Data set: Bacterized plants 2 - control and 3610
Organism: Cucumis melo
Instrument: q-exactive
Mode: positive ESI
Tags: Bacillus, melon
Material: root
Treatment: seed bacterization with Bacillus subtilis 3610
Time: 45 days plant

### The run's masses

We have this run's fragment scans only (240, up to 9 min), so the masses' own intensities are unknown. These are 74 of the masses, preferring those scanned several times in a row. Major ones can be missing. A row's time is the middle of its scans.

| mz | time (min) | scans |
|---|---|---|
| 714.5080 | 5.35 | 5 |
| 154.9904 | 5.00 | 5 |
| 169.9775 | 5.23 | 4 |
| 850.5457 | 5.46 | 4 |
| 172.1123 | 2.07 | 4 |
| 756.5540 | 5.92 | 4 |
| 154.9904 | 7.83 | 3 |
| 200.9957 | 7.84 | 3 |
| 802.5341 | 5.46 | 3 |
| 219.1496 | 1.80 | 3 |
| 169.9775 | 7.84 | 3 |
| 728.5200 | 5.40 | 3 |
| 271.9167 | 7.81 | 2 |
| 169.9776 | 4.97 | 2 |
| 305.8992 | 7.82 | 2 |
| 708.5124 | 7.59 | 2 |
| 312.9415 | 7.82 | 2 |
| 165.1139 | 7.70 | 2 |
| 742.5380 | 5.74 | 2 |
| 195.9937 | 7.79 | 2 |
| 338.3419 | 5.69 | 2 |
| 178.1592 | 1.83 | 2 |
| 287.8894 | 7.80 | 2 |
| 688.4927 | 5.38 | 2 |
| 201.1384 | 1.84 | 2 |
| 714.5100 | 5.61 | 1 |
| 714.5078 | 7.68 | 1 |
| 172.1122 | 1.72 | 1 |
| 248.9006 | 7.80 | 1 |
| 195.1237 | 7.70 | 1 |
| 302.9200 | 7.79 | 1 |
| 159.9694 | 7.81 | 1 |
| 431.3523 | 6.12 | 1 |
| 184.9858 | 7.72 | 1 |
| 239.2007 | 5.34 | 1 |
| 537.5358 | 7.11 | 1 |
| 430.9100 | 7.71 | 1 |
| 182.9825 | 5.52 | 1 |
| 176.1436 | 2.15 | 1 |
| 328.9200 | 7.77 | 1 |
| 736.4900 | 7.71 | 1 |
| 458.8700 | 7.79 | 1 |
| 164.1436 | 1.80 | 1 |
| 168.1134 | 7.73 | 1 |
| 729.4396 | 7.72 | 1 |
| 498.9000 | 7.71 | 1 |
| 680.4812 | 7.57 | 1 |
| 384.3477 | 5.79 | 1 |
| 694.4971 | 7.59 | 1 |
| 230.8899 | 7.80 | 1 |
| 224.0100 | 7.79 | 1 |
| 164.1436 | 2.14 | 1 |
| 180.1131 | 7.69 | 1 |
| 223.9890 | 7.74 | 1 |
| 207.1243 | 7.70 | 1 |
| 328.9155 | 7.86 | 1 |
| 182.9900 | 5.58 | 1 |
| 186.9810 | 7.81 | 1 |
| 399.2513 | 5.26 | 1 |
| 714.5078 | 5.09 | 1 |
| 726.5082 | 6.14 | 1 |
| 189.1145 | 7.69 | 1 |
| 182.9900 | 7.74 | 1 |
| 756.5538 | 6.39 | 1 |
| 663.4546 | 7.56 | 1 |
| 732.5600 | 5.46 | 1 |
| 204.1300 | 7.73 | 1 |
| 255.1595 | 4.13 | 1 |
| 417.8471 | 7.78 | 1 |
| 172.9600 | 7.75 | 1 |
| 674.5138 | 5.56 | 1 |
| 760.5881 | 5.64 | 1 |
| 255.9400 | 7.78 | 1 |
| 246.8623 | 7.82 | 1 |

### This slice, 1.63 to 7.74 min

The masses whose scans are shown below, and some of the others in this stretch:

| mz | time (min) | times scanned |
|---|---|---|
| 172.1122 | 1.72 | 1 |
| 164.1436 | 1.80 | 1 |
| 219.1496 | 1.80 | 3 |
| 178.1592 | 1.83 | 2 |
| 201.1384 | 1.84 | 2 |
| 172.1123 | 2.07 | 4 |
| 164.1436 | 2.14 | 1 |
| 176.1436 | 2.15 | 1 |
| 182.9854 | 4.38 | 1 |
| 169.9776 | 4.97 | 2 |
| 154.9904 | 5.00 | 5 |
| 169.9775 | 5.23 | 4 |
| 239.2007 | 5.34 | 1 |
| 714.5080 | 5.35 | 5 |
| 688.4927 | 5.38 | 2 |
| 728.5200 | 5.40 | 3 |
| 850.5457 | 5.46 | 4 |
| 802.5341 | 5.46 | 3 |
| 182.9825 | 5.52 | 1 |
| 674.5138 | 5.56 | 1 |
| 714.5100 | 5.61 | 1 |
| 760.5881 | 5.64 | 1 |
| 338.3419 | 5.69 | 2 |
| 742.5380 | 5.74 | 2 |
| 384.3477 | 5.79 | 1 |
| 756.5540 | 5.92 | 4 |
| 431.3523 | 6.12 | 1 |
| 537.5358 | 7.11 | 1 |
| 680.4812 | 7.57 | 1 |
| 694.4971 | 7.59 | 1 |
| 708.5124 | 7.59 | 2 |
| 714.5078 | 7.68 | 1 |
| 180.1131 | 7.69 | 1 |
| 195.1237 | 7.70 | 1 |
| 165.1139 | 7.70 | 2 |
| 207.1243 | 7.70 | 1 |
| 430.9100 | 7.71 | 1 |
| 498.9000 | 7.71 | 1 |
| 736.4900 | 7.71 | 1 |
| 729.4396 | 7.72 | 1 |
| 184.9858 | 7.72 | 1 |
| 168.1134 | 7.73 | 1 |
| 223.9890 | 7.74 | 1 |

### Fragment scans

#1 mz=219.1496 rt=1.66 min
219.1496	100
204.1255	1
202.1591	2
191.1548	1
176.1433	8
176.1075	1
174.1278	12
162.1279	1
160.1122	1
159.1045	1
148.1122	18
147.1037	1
Likely formula C13H18N2O ([M+H]+, ion C13H19N2O+). (p = 0.72).
Peak assignments: 148.1122 C10H14N+ loss of C3H5NO; 160.1122 C11H14N+ loss of C2H5NO; 162.1279 C11H16N+ loss of C2H3NO; 174.1278 C12H16N+ loss of CH3NO; 176.1075 C11H14NO+ loss of C2H5N; 176.1433 C12H18N+ loss of HNCO; 191.1548 C12H19N2+ loss of CO; 219.1496 C13H19N2O+ precursor

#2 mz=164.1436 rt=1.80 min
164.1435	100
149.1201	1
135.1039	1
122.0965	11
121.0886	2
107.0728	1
Likely formula C11H17N ([M+H]+, ion C11H18N+). (p = 0.95).
Peak assignments: 107.0728 C7H9N+•; 121.0886 C8H11N+•; 122.0965 C8H12N+ loss of C3H6; 149.1201 C10H15N+•; 164.1435 C11H18N+ precursor

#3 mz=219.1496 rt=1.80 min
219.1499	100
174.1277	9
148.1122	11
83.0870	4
Likely formula C13H18N2O ([M+H]+, ion C13H19N2O+). (p = 0.86).
Peak assignments: 148.1122 C10H14N+ loss of C3H5NO; 174.1277 C12H16N+ loss of CH3NO; 219.1499 C13H19N2O+ precursor

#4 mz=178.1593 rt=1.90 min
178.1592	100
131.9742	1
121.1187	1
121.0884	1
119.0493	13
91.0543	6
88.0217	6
Best ion formula, uncertain: C12H20N+.

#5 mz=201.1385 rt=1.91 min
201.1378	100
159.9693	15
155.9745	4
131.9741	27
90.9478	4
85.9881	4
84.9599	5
Reads as inorganic or metal-containing ion. (p = 0.80)

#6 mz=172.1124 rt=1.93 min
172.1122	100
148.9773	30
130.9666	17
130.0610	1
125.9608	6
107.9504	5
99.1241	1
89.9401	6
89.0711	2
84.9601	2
Reads as inorganic or metal-containing ion. (p = 0.80)

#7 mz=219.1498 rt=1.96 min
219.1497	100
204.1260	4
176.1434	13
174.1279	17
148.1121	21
Likely formula C13H18N2O ([M+H]+, ion C13H19N2O+). (p = 0.72).
Peak assignments: 148.1121 C10H14N+ loss of C3H5NO; 174.1279 C12H16N+ loss of CH3NO; 176.1434 C12H18N+ loss of HNCO; 204.1260 C12H16N2O+•; 219.1497 C13H19N2O+ precursor

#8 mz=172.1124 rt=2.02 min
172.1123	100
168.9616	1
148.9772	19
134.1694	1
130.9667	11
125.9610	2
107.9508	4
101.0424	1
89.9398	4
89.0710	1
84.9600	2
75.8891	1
Reads as inorganic or metal-containing ion. (p = 0.80)

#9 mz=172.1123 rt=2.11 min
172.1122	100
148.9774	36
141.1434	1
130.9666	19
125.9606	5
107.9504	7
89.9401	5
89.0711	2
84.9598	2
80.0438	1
Reads as inorganic or metal-containing ion. (p = 0.80)

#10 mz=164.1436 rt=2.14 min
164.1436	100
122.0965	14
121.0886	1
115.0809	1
Likely formula C11H17N ([M+H]+, ion C11H18N+). (p = 0.93).
Peak assignments: 122.0965 C8H12N+ loss of C3H6; 164.1436 C11H18N+ precursor

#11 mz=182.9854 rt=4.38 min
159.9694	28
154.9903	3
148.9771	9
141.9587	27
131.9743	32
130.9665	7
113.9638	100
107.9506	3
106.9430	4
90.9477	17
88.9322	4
Reads as inorganic or metal-containing ion. (p = 0.80)

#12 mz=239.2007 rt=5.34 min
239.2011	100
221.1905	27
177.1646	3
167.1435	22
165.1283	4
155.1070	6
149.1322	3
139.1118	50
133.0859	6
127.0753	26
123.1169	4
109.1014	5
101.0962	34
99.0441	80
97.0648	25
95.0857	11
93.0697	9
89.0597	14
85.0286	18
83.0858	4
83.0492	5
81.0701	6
The ion is C15H27O2+. (p = 1.00).
Peak assignments: 81.0701 C6H9+; 83.0492 C5H7O+; 83.0858 C6H11+; 85.0286 C4H5O2+; 93.0697 C7H9+; 95.0857 C7H11+; 97.0648 C6H9O+; 99.0441 C5H7O2+; 101.0962 C6H13O+; 109.1014 C8H13+; 123.1169 C9H15+; 127.0753 C7H11O2+; 139.1118 C9H15O+; 149.1322 C11H17+ loss of C4H10O2; 155.1070 C9H15O2+ loss of C6H12; 165.1283 C11H17O+ loss of C4H10O; 167.1435 C11H19O+ loss of C4H8O; 177.1646 C13H21+ loss of C2H6O2; 221.1905 C15H25O+ loss of H2O; 239.2011 C15H27O2+ precursor

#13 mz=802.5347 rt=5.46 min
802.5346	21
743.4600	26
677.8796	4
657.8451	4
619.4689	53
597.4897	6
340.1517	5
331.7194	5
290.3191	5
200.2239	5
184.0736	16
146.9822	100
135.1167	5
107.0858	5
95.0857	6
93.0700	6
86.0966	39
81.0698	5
[M+Na]+ of PC 36:5, C44H78NO8P. (p = 0.92).
Peak assignments: 81.0698 C6H9+; 86.0966 C5H12N+; 93.0700 C7H9+; 95.0857 C7H11+; 107.0858 C8H11+; 135.1167 C10H15+; 146.9822 C2H5NaO4P+; 597.4897 C39H65O4+; 743.4600 C41H69NaO8P+ loss of C3H9N; 802.5346 C44H78NNaO8P+ precursor

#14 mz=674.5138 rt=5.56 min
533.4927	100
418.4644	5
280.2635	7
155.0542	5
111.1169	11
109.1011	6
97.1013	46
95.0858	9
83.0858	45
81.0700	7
The ion is C37H73NO7P+. (p = 0.92). Likely class: Glycerophospholipids.
Peak assignments: 81.0700 C6H9+; 83.0858 C6H11+; 95.0858 C7H11+; 97.1013 C7H13+; 109.1011 C8H13+; 111.1169 C8H15+; 280.2635 C18H34NO+; 533.4927 C35H65O3+

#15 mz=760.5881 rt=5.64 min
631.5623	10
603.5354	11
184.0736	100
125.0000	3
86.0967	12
Fragments are those of a phosphatidylcholine. Mass fits PC 34:1, C42H82NO8P, as [M+H]+.
Peak assignments: 86.0967 C5H12N+; 184.0736 C5H15NO4P+; 603.5354 C39H71O4+

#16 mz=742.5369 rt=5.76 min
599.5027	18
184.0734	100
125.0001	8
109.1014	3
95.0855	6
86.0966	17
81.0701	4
The ion is C41H77NO8P+. (p = 1.00). Likely class: Glycerophospholipids.
Peak assignments: 86.0966 C5H12N+; 95.0855 C7H11+; 125.0001 C2H6O4P+; 184.0734 C5H15NO4P+; 599.5027 C39H67O4+

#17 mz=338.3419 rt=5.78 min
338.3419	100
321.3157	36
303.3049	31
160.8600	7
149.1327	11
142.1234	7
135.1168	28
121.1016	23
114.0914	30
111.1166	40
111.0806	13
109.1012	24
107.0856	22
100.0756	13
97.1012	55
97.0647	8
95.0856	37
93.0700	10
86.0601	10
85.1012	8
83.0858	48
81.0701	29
The ion is C22H44NO+. (p = 1.00). Likely class: Fatty Acyls.
Peak assignments: 81.0701 C6H9+; 83.0858 C6H11+; 85.1012 C6H13+; 86.0601 C4H8NO+; 93.0700 C7H9+; 95.0856 C7H11+; 97.0647 C6H9O+; 97.1012 C7H13+; 100.0756 C5H10NO+; 107.0856 C8H11+; 109.1012 C8H13+; 111.0806 C7H11O+; 111.1166 C8H15+; 114.0914 C6H12NO+; 121.1016 C9H13+; 135.1168 C10H15+; 142.1234 C8H16NO+; 149.1327 C11H17+; 303.3049 C22H39+ loss of H2O + NH3; 321.3157 C22H41O+ loss of NH3; 338.3419 C22H44NO+ precursor

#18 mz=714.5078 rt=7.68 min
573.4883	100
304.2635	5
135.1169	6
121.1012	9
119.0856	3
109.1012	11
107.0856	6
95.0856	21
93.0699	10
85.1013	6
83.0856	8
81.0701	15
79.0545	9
phosphatidylethanolamine; PE 34:3; C39H72NO8P; [M+H]+.
Peak assignments: 79.0545 C6H7+; 81.0701 C6H9+; 83.0856 C6H11+; 85.1013 C6H13+; 93.0699 C7H9+; 95.0856 C7H11+; 107.0856 C8H11+; 109.1012 C8H13+; 121.1012 C9H13+; 135.1169 C10H15+; 304.2635 C20H34NO+; 573.4883 C37H65O4+

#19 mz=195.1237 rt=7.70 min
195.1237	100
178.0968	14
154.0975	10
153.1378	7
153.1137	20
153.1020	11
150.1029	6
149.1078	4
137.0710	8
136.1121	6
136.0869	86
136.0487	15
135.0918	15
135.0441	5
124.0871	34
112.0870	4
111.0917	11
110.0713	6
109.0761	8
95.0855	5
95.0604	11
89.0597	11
Best ion formula, uncertain: C9H15N4O+. This ion alone may not settle the call. (p = 0.88).
Peak assignments: 95.0604 C5H7N2+; 95.0855 C7H11+; 109.0761 C6H9N2+ loss of C3H6N2O; 110.0713 C5H8N3+ loss of C4H7NO; 111.0917 C6H11N2+ loss of C3H4N2O; 112.0870 C5H10N3+ loss of C4H5NO; 124.0871 C6H10N3+ loss of C3H5NO; 135.0918 C8H11N2+ loss of CH4N2O; 136.0869 C7H10N3+ loss of C2H5NO; 137.0710 C7H9N2O+ loss of C2H6N2; 150.1029 C8H12N3+ loss of CH3NO; 153.1020 C8H13N2O+ loss of CH2N2; 153.1137 C7H13N4+ loss of C2H2O; 154.0975 C7H12N3O+ loss of C2H3N; 178.0968 C9H12N3O+ loss of NH3; 195.1237 C9H15N4O+ precursor

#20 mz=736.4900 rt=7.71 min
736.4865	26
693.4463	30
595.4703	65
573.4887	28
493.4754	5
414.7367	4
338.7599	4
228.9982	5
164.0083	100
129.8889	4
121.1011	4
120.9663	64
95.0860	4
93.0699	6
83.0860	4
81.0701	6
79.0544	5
Comes out with scan 18, and together they fit one molecule, C39H72NO8P, as [M+H]+ there and [M+Na]+ here. The ion is then C39H72NNaO8P+.
Peak assignments: 79.0544 C6H7+; 81.0701 C6H9+; 93.0699 C7H9+; 121.1011 C9H13+; 164.0083 C2H8NNaO4P+; 573.4887 C37H65O4+; 693.4463 C37H67NaO8P+ loss of C2H5N; 736.4865 C39H72NNaO8P+ precursor

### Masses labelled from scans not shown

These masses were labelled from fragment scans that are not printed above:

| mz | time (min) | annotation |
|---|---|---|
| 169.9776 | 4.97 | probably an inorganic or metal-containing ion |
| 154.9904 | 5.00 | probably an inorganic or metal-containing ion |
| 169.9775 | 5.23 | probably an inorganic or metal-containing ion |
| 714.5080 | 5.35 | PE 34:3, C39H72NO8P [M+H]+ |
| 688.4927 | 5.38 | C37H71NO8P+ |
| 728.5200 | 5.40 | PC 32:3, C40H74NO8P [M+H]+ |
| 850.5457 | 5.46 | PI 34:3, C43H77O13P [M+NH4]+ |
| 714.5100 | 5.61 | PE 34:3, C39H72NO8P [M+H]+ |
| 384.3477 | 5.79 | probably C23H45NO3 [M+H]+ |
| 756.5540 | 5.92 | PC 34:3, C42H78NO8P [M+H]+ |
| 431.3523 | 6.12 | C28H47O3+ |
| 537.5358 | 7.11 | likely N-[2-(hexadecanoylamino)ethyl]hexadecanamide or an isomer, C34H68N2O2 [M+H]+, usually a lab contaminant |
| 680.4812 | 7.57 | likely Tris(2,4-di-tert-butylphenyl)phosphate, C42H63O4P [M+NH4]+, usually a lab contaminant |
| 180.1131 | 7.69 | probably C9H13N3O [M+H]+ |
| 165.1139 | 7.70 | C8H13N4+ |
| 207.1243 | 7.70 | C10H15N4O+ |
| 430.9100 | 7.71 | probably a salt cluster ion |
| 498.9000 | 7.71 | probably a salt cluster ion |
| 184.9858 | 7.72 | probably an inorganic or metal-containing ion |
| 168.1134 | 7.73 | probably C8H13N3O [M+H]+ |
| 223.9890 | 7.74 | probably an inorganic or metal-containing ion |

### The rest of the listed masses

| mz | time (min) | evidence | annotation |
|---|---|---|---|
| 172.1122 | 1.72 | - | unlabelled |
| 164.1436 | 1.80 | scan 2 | probably C11H17N [M+H]+ |
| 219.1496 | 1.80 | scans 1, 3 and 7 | probably C13H18N2O [M+H]+ |
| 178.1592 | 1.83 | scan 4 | tentatively C12H20N+ |
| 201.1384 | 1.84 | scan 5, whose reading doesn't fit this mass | unlabelled |
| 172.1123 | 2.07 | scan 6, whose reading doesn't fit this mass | unlabelled |
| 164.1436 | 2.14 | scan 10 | probably C11H17N [M+H]+ |
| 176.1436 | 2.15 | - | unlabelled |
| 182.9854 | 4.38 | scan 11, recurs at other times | probably an inorganic or metal-containing ion (perhaps background, or a peak's tail) |
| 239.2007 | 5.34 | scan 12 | C15H27O2+ |
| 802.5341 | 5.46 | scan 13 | PC 36:5, C44H78NO8P [M+Na]+ |
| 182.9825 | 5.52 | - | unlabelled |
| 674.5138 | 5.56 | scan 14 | C37H73NO7P+ |
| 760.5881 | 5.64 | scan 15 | PC 34:1, C42H82NO8P [M+H]+ |
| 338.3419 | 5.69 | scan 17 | C22H44NO+ |
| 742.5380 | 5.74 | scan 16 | C41H77NO8P+ |
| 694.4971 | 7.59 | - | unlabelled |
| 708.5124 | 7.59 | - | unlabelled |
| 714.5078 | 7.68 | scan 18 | PE 34:3, C39H72NO8P [M+H]+ |
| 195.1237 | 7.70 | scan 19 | tentatively C9H15N4O+ |
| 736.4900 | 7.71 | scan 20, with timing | probably [M+Na]+ of the molecule that gives 714.5078 (PE 34:3) |
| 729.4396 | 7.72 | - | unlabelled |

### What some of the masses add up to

- At 7.68 min, 2 masses probably come from one molecule, PE 34:3 (C39H72NO8P): 714.5078 [M+H]+ and 736.4900 [M+Na]+.